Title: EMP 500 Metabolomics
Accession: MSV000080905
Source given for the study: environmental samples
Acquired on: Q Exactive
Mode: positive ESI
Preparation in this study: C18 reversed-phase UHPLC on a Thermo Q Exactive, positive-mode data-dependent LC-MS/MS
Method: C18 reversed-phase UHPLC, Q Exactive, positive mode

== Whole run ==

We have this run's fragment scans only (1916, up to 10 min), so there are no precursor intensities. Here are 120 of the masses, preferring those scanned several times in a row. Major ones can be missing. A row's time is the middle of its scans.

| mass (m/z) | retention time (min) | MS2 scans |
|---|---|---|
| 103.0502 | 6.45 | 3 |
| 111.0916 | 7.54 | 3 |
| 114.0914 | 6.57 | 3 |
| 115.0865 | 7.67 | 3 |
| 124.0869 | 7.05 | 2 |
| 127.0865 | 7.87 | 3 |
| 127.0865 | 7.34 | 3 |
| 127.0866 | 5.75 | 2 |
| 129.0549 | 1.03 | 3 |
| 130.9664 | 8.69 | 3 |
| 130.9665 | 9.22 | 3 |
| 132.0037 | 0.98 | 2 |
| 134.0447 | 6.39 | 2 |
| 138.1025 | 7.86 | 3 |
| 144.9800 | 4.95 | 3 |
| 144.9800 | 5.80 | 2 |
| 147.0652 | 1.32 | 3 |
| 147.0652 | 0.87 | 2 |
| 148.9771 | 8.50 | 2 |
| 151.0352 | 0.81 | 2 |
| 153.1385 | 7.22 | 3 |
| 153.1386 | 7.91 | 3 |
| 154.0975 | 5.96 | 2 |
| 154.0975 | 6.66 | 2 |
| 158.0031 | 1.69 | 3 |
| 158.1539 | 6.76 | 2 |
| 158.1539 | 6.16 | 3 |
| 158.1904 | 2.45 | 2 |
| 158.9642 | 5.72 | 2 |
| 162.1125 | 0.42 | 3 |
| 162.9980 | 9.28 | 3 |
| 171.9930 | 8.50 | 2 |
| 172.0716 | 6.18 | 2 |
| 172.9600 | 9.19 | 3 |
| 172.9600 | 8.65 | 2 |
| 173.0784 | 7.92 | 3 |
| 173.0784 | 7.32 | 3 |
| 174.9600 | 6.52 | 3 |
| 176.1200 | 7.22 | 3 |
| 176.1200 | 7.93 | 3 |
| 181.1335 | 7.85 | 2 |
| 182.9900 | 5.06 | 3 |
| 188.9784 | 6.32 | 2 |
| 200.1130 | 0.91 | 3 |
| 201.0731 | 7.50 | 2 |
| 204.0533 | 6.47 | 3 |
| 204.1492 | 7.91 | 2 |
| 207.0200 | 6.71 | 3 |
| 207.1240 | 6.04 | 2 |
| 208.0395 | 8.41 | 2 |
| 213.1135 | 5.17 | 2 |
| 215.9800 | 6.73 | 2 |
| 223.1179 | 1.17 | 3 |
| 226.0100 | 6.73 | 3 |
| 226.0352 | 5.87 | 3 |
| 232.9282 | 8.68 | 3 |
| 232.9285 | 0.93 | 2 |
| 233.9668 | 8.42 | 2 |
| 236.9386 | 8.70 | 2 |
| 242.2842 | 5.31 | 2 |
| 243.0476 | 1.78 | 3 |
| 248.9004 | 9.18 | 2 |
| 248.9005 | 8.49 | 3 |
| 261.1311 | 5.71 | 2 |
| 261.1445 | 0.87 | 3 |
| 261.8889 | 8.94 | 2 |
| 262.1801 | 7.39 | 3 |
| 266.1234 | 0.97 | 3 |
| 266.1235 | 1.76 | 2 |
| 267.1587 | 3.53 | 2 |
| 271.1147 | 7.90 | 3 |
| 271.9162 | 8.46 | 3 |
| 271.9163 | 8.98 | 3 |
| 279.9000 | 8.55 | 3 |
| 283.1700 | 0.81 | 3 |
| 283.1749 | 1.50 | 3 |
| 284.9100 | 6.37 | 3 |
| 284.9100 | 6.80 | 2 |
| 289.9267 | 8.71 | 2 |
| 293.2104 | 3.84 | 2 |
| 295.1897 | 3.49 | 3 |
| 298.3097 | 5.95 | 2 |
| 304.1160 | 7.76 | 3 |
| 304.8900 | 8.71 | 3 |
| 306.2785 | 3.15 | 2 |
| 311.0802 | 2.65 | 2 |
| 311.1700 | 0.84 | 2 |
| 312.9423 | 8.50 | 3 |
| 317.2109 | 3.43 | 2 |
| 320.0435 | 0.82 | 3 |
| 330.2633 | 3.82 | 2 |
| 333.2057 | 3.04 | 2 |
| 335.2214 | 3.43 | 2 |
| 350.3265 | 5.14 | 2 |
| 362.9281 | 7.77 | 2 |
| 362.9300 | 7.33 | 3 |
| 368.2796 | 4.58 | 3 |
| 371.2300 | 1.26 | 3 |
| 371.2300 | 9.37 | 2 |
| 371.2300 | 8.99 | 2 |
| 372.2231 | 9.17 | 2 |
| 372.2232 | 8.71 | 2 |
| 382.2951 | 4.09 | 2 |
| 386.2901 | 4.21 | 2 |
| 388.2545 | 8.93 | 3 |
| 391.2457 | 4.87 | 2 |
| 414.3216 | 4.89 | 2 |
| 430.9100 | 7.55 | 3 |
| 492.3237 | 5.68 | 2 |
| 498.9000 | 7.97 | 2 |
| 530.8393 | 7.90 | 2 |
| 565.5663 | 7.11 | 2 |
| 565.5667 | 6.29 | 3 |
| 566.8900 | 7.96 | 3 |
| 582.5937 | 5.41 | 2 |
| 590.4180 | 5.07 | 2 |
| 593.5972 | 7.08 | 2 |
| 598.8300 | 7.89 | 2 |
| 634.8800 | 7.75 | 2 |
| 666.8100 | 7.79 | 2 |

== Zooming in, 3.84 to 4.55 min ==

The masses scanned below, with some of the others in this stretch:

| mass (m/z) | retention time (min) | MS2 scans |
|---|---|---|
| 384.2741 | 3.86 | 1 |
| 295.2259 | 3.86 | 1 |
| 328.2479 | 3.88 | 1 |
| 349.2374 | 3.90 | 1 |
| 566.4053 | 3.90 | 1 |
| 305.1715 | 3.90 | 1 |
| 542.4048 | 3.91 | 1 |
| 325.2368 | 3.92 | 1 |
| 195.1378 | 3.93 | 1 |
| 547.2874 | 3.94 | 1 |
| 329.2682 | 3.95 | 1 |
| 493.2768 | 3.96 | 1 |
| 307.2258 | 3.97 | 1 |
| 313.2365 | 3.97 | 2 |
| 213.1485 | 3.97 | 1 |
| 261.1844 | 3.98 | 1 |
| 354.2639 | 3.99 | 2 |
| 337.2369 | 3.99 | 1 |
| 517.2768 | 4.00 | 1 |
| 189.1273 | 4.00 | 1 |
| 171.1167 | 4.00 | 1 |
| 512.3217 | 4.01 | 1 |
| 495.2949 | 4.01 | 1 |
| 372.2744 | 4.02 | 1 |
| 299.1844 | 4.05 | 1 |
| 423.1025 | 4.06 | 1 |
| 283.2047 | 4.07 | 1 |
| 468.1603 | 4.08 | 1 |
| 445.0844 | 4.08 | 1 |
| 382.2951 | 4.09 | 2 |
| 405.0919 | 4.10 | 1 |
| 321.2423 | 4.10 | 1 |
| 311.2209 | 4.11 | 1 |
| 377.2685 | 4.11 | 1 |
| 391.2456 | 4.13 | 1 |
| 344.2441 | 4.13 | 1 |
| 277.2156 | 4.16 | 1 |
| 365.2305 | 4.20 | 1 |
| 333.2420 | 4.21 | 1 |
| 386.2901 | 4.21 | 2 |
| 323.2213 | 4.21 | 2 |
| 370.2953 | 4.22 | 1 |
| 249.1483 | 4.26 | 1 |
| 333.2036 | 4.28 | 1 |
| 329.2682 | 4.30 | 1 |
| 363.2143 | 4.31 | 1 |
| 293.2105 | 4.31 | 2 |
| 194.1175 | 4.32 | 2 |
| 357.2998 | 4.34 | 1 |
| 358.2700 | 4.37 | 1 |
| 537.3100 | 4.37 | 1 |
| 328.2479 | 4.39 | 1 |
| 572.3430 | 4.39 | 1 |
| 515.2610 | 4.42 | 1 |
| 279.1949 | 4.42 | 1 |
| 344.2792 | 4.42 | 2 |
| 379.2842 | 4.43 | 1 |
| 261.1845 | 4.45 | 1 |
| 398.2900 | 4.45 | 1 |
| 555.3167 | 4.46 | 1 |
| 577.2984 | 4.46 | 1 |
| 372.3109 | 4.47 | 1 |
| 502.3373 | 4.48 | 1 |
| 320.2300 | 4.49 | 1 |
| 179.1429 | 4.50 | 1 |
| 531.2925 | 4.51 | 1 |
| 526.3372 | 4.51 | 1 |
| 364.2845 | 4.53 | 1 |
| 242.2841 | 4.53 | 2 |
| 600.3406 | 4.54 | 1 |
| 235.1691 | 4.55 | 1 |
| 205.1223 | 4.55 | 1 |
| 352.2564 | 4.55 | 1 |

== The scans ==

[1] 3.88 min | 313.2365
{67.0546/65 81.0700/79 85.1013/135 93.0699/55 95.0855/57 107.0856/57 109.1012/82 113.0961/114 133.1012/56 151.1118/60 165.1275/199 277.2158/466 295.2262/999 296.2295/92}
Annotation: Likely formula C18H32O4 ([M+H]+, ion C18H33O4+).
Peak formulas, by exact mass: 67.0546: C5H7+; 81.0700: C6H9+; 85.1013: C6H13+; 93.0699: C7H9+; 95.0855: C7H11+; 107.0856: C8H11+; 109.1012: C8H13+; 113.0961: C7H13O+; 133.1012: C10H13+; 151.1118: C10H15O+; 165.1275: C11H17O+; 277.2158: C18H29O2+ (2 H2O lost); 295.2262: C18H31O3+ (H2O lost)

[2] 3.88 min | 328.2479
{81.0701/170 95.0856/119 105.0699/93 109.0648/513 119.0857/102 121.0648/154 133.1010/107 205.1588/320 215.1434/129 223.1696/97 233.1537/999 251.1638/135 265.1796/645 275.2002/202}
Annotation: Likely formula C18H30O4 ([M+NH4]+, ion C18H34NO4+).
Peak formulas, by exact mass: 81.0701: C6H9+; 95.0856: C7H11+; 105.0699: C8H9+; 109.0648: C7H9O+; 119.0857: C9H11+; 121.0648: C8H9O+; 133.1010: C10H13+; 215.1434: C15H19O+; 223.1696: C14H23O2+; 233.1537: C15H21O2+; 251.1638: C15H23O3+; 265.1796: C16H25O3+; 275.2002: C18H27O2+ (2 H2O + NH3 lost)

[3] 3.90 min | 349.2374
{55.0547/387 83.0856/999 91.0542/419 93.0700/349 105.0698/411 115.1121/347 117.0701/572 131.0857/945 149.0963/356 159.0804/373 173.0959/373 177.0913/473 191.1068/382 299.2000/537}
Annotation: Ion formula C21H33O4+; adduct and structure open.
Peak formulas, by exact mass: 55.0547: C4H7+; 83.0856: C6H11+; 91.0542: C7H7+; 93.0700: C7H9+; 105.0698: C8H9+; 115.1121: C7H15O+; 117.0701: C9H9+; 131.0857: C10H11+; 149.0963: C10H13O+; 159.0804: C11H11O+; 173.0959: C12H13O+; 177.0913: C11H13O2+; 191.1068: C12H15O2+; 299.2000: C20H27O2+

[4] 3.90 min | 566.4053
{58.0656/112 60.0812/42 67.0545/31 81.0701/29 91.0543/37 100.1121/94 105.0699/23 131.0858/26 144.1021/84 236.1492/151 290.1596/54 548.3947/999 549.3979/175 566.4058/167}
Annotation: Likely formula C32H55NO7 ([M+H]+, ion C32H56NO7+).
Peak formulas, by exact mass: 58.0656: C3H8N+; 60.0812: C3H10N+; 100.1121: C6H14N+; 144.1021: C7H14NO2+; 236.1492: C10H22NO5+; 290.1596: C13H24NO6+; 548.3947: C32H54NO6+ (H2O lost); 566.4058: C32H56NO7+ (precursor)

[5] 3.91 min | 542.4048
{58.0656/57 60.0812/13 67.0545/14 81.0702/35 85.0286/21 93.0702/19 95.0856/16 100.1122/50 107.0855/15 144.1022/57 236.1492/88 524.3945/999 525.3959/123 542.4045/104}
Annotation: Tentative composition C30H56NO7+.
Peak formulas, by exact mass: 58.0656: C3H8N+; 100.1122: C6H14N+; 144.1022: C7H14NO2+; 236.1492: C10H22NO5+; 524.3945: C30H54NO6+ (H2O lost); 542.4045: C30H56NO7+ (precursor)

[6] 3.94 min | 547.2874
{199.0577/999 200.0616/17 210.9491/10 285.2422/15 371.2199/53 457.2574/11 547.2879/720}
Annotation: Likely formula C28H44O9 ([M+Na]+, ion C28H44NaO9+).
Peak formulas, by exact mass: 199.0577: C7H12NaO5+; 371.2199: C21H32NaO4+; 547.2879: C28H44NaO9+ (precursor)

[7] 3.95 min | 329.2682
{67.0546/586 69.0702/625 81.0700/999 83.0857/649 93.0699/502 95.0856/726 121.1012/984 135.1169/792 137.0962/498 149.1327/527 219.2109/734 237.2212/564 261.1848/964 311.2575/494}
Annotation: Ion formula C19H37O4+; adduct and structure open. Likely class: Glycerolipids.
Peak formulas, by exact mass: 67.0546: C5H7+; 69.0702: C5H9+; 81.0700: C6H9+; 83.0857: C6H11+; 93.0699: C7H9+; 95.0856: C7H11+; 121.1012: C9H13+; 135.1169: C10H15+; 137.0962: C9H13O+; 149.1327: C11H17+; 219.2109: C16H27+; 237.2212: C16H29O+ (C3H8O3 lost); 311.2575: C19H35O3+ (H2O lost)

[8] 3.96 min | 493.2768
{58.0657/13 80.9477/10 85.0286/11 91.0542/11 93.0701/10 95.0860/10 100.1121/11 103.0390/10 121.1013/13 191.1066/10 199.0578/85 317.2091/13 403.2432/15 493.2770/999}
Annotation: Small ions: 121.1013 C9H13+, 103.0390 C4H7O3+, 100.1121 C6H14N+, 95.0860 C7H11+, 93.0701 C7H9+, 91.0542 C7H7+, 85.0286 C4H5O2+, 58.0657 C3H8N+.

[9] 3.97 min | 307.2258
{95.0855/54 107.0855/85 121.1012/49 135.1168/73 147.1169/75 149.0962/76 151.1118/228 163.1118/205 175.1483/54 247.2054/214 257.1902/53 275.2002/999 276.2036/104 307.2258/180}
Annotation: Ion formula C19H31O3+; adduct and structure open.
Peak formulas, by exact mass: 95.0855: C7H11+; 107.0855: C8H11+; 121.1012: C9H13+; 135.1168: C10H15+; 147.1169: C11H15+; 149.0962: C10H13O+; 151.1118: C10H15O+; 163.1118: C11H15O+; 175.1483: C13H19+; 247.2054: C17H27O+ (C2H4O2 lost); 257.1902: C18H25O+; 275.2002: C18H27O2+ (CH4O lost); 307.2258: C19H31O3+ (precursor)

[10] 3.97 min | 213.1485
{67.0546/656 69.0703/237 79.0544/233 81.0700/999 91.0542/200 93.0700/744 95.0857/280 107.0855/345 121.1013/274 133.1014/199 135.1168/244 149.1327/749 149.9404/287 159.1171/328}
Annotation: Ion formula C12H21O3+; adduct and structure open.
Peak formulas, by exact mass: 67.0546: C5H7+; 69.0703: C5H9+; 79.0544: C6H7+; 81.0700: C6H9+; 91.0542: C7H7+; 93.0700: C7H9+; 95.0857: C7H11+; 107.0855: C8H11+; 121.1013: C9H13+ (C3H8O3 lost); 133.1014: C10H13+; 135.1168: C10H15+ (C2H6O3 lost); 149.1327: C11H17+ (CH2O2 + H2O lost); 159.1171: C12H15+ (3 H2O lost)

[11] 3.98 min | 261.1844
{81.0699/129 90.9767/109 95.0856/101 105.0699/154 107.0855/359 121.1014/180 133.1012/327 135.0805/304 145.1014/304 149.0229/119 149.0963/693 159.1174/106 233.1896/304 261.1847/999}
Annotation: Ion formula C17H25O2+; adduct and structure open.
Peak formulas, by exact mass: 81.0699: C6H9+; 95.0856: C7H11+; 105.0699: C8H9+; 107.0855: C8H11+; 121.1014: C9H13+; 133.1012: C10H13+; 135.0805: C9H11O+; 145.1014: C11H13+; 149.0963: C10H13O+; 159.1174: C12H15+; 233.1896: C16H25O+ (CO lost); 261.1847: C17H25O2+ (precursor)

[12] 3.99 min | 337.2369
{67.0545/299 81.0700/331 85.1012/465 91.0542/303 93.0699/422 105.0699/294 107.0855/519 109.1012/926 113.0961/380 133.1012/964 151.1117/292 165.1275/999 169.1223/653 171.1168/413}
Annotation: Ion formula C20H33O4+; adduct and structure open.
Peak formulas, by exact mass: 67.0545: C5H7+; 81.0700: C6H9+; 85.1012: C6H13+; 91.0542: C7H7+; 93.0699: C7H9+; 105.0699: C8H9+; 107.0855: C8H11+; 109.1012: C8H13+; 113.0961: C7H13O+; 133.1012: C10H13+; 151.1117: C10H15O+; 165.1275: C11H17O+; 169.1223: C10H17O2+; 171.1168: C13H15+

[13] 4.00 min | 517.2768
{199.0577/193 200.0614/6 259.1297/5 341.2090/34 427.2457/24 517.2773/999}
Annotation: Likely formula C27H42O8 ([M+Na]+, ion C27H42NaO8+). Likely class: Prenol lipids.
Peak formulas, by exact mass: 199.0577: C7H12NaO5+; 341.2090: C20H30NaO3+; 427.2457: C24H36NaO5+ (C3H6O3 lost); 517.2773: C27H42NaO8+ (precursor)

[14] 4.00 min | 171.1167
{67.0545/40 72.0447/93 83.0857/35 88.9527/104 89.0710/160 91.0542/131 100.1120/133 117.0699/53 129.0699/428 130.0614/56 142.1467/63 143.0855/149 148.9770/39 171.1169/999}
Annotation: Ion formula C13H15+; adduct and structure open.
Peak formulas, by exact mass: 67.0545: C5H7+; 83.0857: C6H11+ (C7H4 lost); 91.0542: C7H7+ (C6H8 lost); 117.0699: C9H9+ (C4H6 lost); 129.0699: C10H9+ (C3H6 lost); 143.0855: C11H11+ (C2H4 lost); 171.1169: C13H15+ (precursor)

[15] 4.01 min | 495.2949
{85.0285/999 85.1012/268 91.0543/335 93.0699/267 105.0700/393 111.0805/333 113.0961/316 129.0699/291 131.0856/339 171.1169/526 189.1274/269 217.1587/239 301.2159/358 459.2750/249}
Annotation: Comes out with scan 13, and together they fit one molecule, C27H42O8, as [M+Na]+ there and [M+H]+ here. That would make the ion C27H43O8+.
Peak formulas, by exact mass: 85.0285: C4H5O2+; 85.1012: C6H13+; 91.0543: C7H7+; 93.0699: C7H9+; 105.0700: C8H9+; 111.0805: C7H11O+; 113.0961: C7H13O+; 129.0699: C10H9+; 131.0856: C10H11+; 171.1169: C13H15+; 189.1274: C13H17O+; 217.1587: C15H21O+; 301.2159: C20H29O2+; 459.2750: C27H39O6+ (2 H2O lost)

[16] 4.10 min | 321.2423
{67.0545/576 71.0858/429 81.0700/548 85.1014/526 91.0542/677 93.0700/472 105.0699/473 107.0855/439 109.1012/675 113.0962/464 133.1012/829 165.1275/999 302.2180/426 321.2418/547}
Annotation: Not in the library, but it fragments like FA 20:4 offset by +15.9949 = +O. Formula C20H32O3, [M+H]+. The link is tentative.
Peak formulas, by exact mass: 67.0545: C5H7+; 71.0858: C5H11+; 81.0700: C6H9+; 85.1014: C6H13+; 91.0542: C7H7+; 93.0700: C7H9+; 105.0699: C8H9+; 107.0855: C8H11+; 109.1012: C8H13+; 113.0962: C7H13O+; 133.1012: C10H13+; 165.1275: C11H17O+; 321.2418: C20H33O3+ (precursor)

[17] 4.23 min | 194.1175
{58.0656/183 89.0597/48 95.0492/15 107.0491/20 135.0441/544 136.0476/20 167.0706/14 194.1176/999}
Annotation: Likely formula C11H16NO2 ([M]+, ion C11H16NO2+).
Peak formulas, by exact mass: 58.0656: C3H8N+; 135.0441: C8H7O2+ (C3H9N lost); 194.1176: C11H16NO2+ (precursor)
Ranked candidates for C11H16NO2 [M]+: (4-carboxyphenyl)methyl-trimethylazanium, C[N+](C)(C)Cc1ccc(C(=O)O)cc1 0.57; (3-carboxyphenyl)methyl-trimethylazanium, C[N+](C)(C)Cc1cccc(C(=O)O)c1 0.06; none of these 0.37

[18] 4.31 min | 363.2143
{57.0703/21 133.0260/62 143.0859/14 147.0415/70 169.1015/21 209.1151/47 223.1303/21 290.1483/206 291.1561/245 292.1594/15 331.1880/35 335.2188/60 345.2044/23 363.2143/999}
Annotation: Likely formula C19H32O5 ([M+Na]+, ion C19H32NaO5+).
Peak formulas, by exact mass: 57.0703: C4H9+; 133.0260: C6H6NaO2+; 143.0859: C11H11+; 147.0415: C7H8NaO2+; 169.1015: C13H13+; 209.1151: C10H18NaO3+; 223.1303: C11H20NaO3+; 290.1483: C15H23NaO4+•; 291.1561: C15H24NaO4+ (C4H8O lost); 331.1880: C18H28NaO4+ (CH4O lost); 335.2188: C18H32NaO4+ (CO lost); 345.2044: C19H30NaO4+ (H2O lost); 363.2143: C19H32NaO5+ (precursor)

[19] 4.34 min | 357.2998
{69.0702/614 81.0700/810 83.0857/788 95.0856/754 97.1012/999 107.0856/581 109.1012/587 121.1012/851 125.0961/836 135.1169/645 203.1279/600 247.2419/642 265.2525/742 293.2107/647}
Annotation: Ion formula C21H41O4+; adduct and structure open. Likely class: Glycerolipids.
Peak formulas, by exact mass: 69.0702: C5H9+; 81.0700: C6H9+; 83.0857: C6H11+; 95.0856: C7H11+; 97.1012: C7H13+; 107.0856: C8H11+; 109.1012: C8H13+; 121.1012: C9H13+; 125.0961: C8H13O+; 135.1169: C10H15+; 203.1279: C10H19O4+; 247.2419: C18H31+; 265.2525: C18H33O+ (C3H8O3 lost)

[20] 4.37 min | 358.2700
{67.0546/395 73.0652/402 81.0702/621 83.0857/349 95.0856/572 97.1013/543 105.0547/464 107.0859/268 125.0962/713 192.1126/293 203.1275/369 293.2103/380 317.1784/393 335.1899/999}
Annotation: Tentative composition C18H36N3O4+. The call may need more than this one scan.
Peak formulas, by exact mass: 67.0546: C5H7+; 73.0652: C4H9O+; 81.0702: C6H9+; 83.0857: C6H11+; 95.0856: C7H11+; 97.1013: C7H13+; 105.0547: C4H9O3+; 107.0859: C8H11+; 125.0962: C8H13O+; 192.1126: C10H14N3O+; 203.1275: C10H19O4+

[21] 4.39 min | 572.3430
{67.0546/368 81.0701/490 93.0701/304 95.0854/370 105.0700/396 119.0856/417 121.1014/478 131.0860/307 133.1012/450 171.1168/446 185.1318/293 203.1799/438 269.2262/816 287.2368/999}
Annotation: Likely formula C29H46O10 ([M+NH4]+, ion C29H50NO10+).
Peak formulas, by exact mass: 67.0546: C5H7+; 81.0701: C6H9+; 93.0701: C7H9+; 95.0854: C7H11+; 105.0700: C8H9+; 119.0856: C9H11+; 121.1014: C9H13+; 131.0860: C10H11+; 133.1012: C10H13+; 171.1168: C13H15+; 185.1318: C14H17+; 203.1799: C15H23+; 269.2262: C20H29+; 287.2368: C20H31O+

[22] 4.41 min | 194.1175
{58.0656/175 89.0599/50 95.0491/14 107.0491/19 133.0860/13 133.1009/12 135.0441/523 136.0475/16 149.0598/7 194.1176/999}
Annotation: Likely formula C11H16NO2 ([M]+, ion C11H16NO2+).
Peak formulas, by exact mass: 58.0656: C3H8N+; 135.0441: C8H7O2+ (C3H9N lost); 194.1176: C11H16NO2+ (precursor)
Ranked candidates for C11H16NO2 [M]+: (4-carboxyphenyl)methyl-trimethylazanium, C[N+](C)(C)Cc1ccc(C(=O)O)cc1 0.57; (3-carboxyphenyl)methyl-trimethylazanium, C[N+](C)(C)Cc1cccc(C(=O)O)c1 0.06; none of these 0.37

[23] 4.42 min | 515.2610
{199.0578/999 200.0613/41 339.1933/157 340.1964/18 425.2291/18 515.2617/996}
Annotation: Likely formula C27H40O8 ([M+Na]+, ion C27H40NaO8+).
Peak formulas, by exact mass: 199.0578: C7H12NaO5+; 339.1933: C20H28NaO3+; 515.2617: C27H40NaO8+ (precursor)

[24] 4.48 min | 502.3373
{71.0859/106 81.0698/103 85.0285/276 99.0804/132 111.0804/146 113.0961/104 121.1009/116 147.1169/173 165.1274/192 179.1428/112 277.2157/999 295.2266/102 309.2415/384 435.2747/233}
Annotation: Tentative composition C26H48NO8+.
Peak formulas, by exact mass: 71.0859: C5H11+; 81.0698: C6H9+; 85.0285: C4H5O2+; 99.0804: C6H11O+; 111.0804: C7H11O+; 113.0961: C7H13O+; 121.1009: C9H13+; 147.1169: C11H15+; 165.1274: C11H17O+; 179.1428: C12H19O+; 277.2157: C18H29O2+; 295.2266: C18H31O3+; 309.2415: C19H33O3+; 435.2747: C25H39O6+
Ranked candidates for C26H44O8 [M+NH4]+: Darutoside, CC1(C(O)CO)C=C2CCC3C(C)(C)C(OC4OC(CO)C(O)C(O)C4O)CCC3(C)C2CC1 0.09; CC1CC2C(C)C(OC3OC(CO)C(O)C(O)C3O)CCC2(C)C2CCC(C)(C(O)CO)C=C12 0.04; none of these 0.87

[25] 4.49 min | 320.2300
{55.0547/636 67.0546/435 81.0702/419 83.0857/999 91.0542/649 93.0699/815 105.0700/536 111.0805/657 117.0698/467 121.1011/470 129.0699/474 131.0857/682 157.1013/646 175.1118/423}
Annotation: [M+H-H2O]+ of C20H32O4; best candidate, uncertain: Prostaglandin A1, CCCCCC(O)C=CC1C=CC(=O)C1CCCCCCC(=O)O. What was isolated is the M+1 isotope of that ion.

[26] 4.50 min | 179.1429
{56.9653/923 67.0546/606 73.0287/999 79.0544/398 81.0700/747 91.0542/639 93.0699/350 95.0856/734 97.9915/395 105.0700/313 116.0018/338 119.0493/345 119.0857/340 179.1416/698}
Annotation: Small ions: 119.0857 C9H11+, 105.0700 C8H9+, 95.0856 C7H11+, 93.0699 C7H9+, 91.0542 C7H7+, 81.0700 C6H9+, 79.0544 C6H7+, 67.0546 C5H7+.

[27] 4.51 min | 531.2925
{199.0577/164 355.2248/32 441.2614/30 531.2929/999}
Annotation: Likely formula C28H44O8 ([M+Na]+, ion C28H44NaO8+). Likely class: Prenol lipids.
Peak formulas, by exact mass: 199.0577: C7H12NaO5+; 355.2248: C21H32NaO3+; 441.2614: C25H38NaO5+ (C3H6O3 lost); 531.2929: C28H44NaO8+ (precursor)

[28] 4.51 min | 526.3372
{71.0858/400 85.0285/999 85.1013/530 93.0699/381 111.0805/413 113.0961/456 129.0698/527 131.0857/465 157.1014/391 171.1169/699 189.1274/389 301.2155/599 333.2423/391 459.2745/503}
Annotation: Appears at about the same time as scan 27, and the two masses fit one molecule, C28H44O8, as [M+Na]+ there and [M+NH4]+ here. So this ion is probably C28H48NO8+.
Peak formulas, by exact mass: 71.0858: C5H11+; 85.0285: C4H5O2+; 85.1013: C6H13+; 93.0699: C7H9+; 111.0805: C7H11O+; 113.0961: C7H13O+; 129.0698: C10H9+; 131.0857: C10H11+; 157.1014: C12H13+; 171.1169: C13H15+; 189.1274: C13H17O+; 301.2155: C20H29O2+; 333.2423: C21H33O3+; 459.2745: C27H39O6+

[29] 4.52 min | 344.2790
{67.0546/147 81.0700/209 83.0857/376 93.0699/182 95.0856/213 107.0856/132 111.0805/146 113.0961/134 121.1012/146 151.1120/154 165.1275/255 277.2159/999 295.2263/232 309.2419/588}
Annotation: Ion formula C19H38NO4+; adduct and structure open.
Peak formulas, by exact mass: 67.0546: C5H7+; 81.0700: C6H9+; 83.0857: C6H11+; 93.0699: C7H9+; 95.0856: C7H11+; 107.0856: C8H11+; 111.0805: C7H11O+; 113.0961: C7H13O+; 121.1012: C9H13+; 151.1120: C10H15O+; 165.1275: C11H17O+; 277.2159: C18H29O2+; 295.2263: C18H31O3+; 309.2419: C19H33O3+ (H2O + NH3 lost)

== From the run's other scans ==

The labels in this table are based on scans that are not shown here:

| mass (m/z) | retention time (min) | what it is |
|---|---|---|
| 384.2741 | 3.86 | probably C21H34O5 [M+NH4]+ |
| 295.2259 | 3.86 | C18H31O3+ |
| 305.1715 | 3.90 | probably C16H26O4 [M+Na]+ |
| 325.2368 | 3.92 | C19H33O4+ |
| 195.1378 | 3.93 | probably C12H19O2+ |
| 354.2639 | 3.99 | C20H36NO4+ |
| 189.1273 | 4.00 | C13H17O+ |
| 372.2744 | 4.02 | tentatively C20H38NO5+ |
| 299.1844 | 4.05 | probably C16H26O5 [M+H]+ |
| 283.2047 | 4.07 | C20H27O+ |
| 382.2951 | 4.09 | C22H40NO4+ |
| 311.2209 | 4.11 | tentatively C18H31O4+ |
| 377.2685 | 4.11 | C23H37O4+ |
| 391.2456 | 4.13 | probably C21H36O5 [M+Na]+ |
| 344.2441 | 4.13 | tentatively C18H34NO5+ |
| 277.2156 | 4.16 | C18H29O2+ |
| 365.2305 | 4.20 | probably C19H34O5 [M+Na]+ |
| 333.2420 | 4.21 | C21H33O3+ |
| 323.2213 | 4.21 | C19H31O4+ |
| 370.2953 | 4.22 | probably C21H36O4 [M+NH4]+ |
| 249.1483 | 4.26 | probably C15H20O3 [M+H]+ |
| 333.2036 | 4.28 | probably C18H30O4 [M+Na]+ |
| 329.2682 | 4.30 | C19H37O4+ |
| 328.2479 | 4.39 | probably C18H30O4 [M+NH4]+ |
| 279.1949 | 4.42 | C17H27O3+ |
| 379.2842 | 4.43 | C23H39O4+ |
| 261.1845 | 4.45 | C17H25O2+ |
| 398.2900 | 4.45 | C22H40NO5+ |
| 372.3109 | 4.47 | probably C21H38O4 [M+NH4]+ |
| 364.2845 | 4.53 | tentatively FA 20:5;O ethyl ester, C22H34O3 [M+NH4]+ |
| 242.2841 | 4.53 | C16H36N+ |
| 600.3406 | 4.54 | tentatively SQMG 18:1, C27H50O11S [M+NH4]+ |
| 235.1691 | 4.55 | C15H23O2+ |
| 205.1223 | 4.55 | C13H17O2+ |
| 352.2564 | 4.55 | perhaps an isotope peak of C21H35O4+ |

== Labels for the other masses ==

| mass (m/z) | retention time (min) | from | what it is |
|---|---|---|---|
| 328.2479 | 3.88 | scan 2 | probably C18H30O4 [M+NH4]+ |
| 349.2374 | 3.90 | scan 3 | C21H33O4+ |
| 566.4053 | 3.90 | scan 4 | probably C32H55NO7 [M+H]+ |
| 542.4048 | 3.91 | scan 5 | tentatively C30H56NO7+ |
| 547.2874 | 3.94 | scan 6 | probably C28H44O9 [M+Na]+ |
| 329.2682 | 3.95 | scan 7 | C19H37O4+ |
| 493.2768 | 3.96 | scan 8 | unassigned |
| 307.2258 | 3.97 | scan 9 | C19H31O3+ |
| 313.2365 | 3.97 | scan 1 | probably C18H32O4 [M+H]+ |
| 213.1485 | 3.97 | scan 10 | C12H21O3+ |
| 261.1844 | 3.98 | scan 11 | C17H25O2+ |
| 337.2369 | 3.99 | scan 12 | C20H33O4+ |
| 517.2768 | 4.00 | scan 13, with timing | probably [M+Na]+ of the molecule that gives 495.2949 (C27H42O8) |
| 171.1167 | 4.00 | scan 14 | C13H15+ |
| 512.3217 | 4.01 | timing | probably [M+NH4]+ of the molecule that gives 495.2949 (C27H42O8) |
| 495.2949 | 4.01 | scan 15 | probably C27H42O8 [M+H]+ |
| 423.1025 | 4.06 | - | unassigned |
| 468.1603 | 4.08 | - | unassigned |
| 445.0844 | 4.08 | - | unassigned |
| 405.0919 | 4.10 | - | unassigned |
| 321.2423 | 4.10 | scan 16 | probably C20H32O3 [M+H]+ |
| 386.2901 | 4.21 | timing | probably [M+NH4]+ of the molecule that gives 391.2456 (C21H36O5) |
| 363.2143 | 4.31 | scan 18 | probably C19H32O5 [M+Na]+ |
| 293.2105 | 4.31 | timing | probably [M+H-H2O]+ of the molecule that gives 328.2479 (C18H30O4) |
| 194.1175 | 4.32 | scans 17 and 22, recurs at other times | probably C11H16NO2 [M]+ (perhaps background, or a peak's tail) |
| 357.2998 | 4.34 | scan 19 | C21H41O4+ |
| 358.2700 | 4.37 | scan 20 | tentatively C18H36N3O4+ |
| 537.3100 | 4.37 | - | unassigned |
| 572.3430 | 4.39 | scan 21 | probably C29H46O10 [M+NH4]+ |
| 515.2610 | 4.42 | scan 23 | probably C27H40O8 [M+Na]+ |
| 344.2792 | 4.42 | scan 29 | C19H38NO4+ |
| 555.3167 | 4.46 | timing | probably [M+H]+ of the molecule that gives 572.3430 (C29H46O10) |
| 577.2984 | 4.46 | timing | probably [M+Na]+ of the molecule that gives 572.3430 (C29H46O10) |
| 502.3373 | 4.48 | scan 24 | tentatively C26H48NO8+ |
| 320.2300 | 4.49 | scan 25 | perhaps an isotope peak of C20H31O3+ |
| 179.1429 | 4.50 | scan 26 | unassigned |
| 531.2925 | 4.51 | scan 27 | probably C28H44O8 [M+Na]+ |
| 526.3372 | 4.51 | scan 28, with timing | probably [M+NH4]+ of the molecule that gives 531.2925 (C28H44O8) |

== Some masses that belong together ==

- At 4.01 min, 3 masses probably come from one molecule, C27H42O8: 495.2949 [M+H]+, 517.2768 [M+Na]+ and 512.3217 [M+NH4]+.
- At 4.13 min, 2 masses probably come from one molecule, C21H36O5: 391.2456 [M+Na]+ and 386.2901 [M+NH4]+.
- At 4.39 min, 2 masses probably come from one molecule, C18H30O4: 328.2479 [M+NH4]+ and 293.2105 [M+H-H2O]+.
- At 4.39 min, 3 masses probably come from one molecule, C29H46O10: 572.3430 [M+NH4]+, 555.3167 [M+H]+ and 577.2984 [M+Na]+.
- At 4.51 min, 2 masses probably come from one molecule, C28H44O8: 531.2925 [M+Na]+ and 526.3372 [M+NH4]+.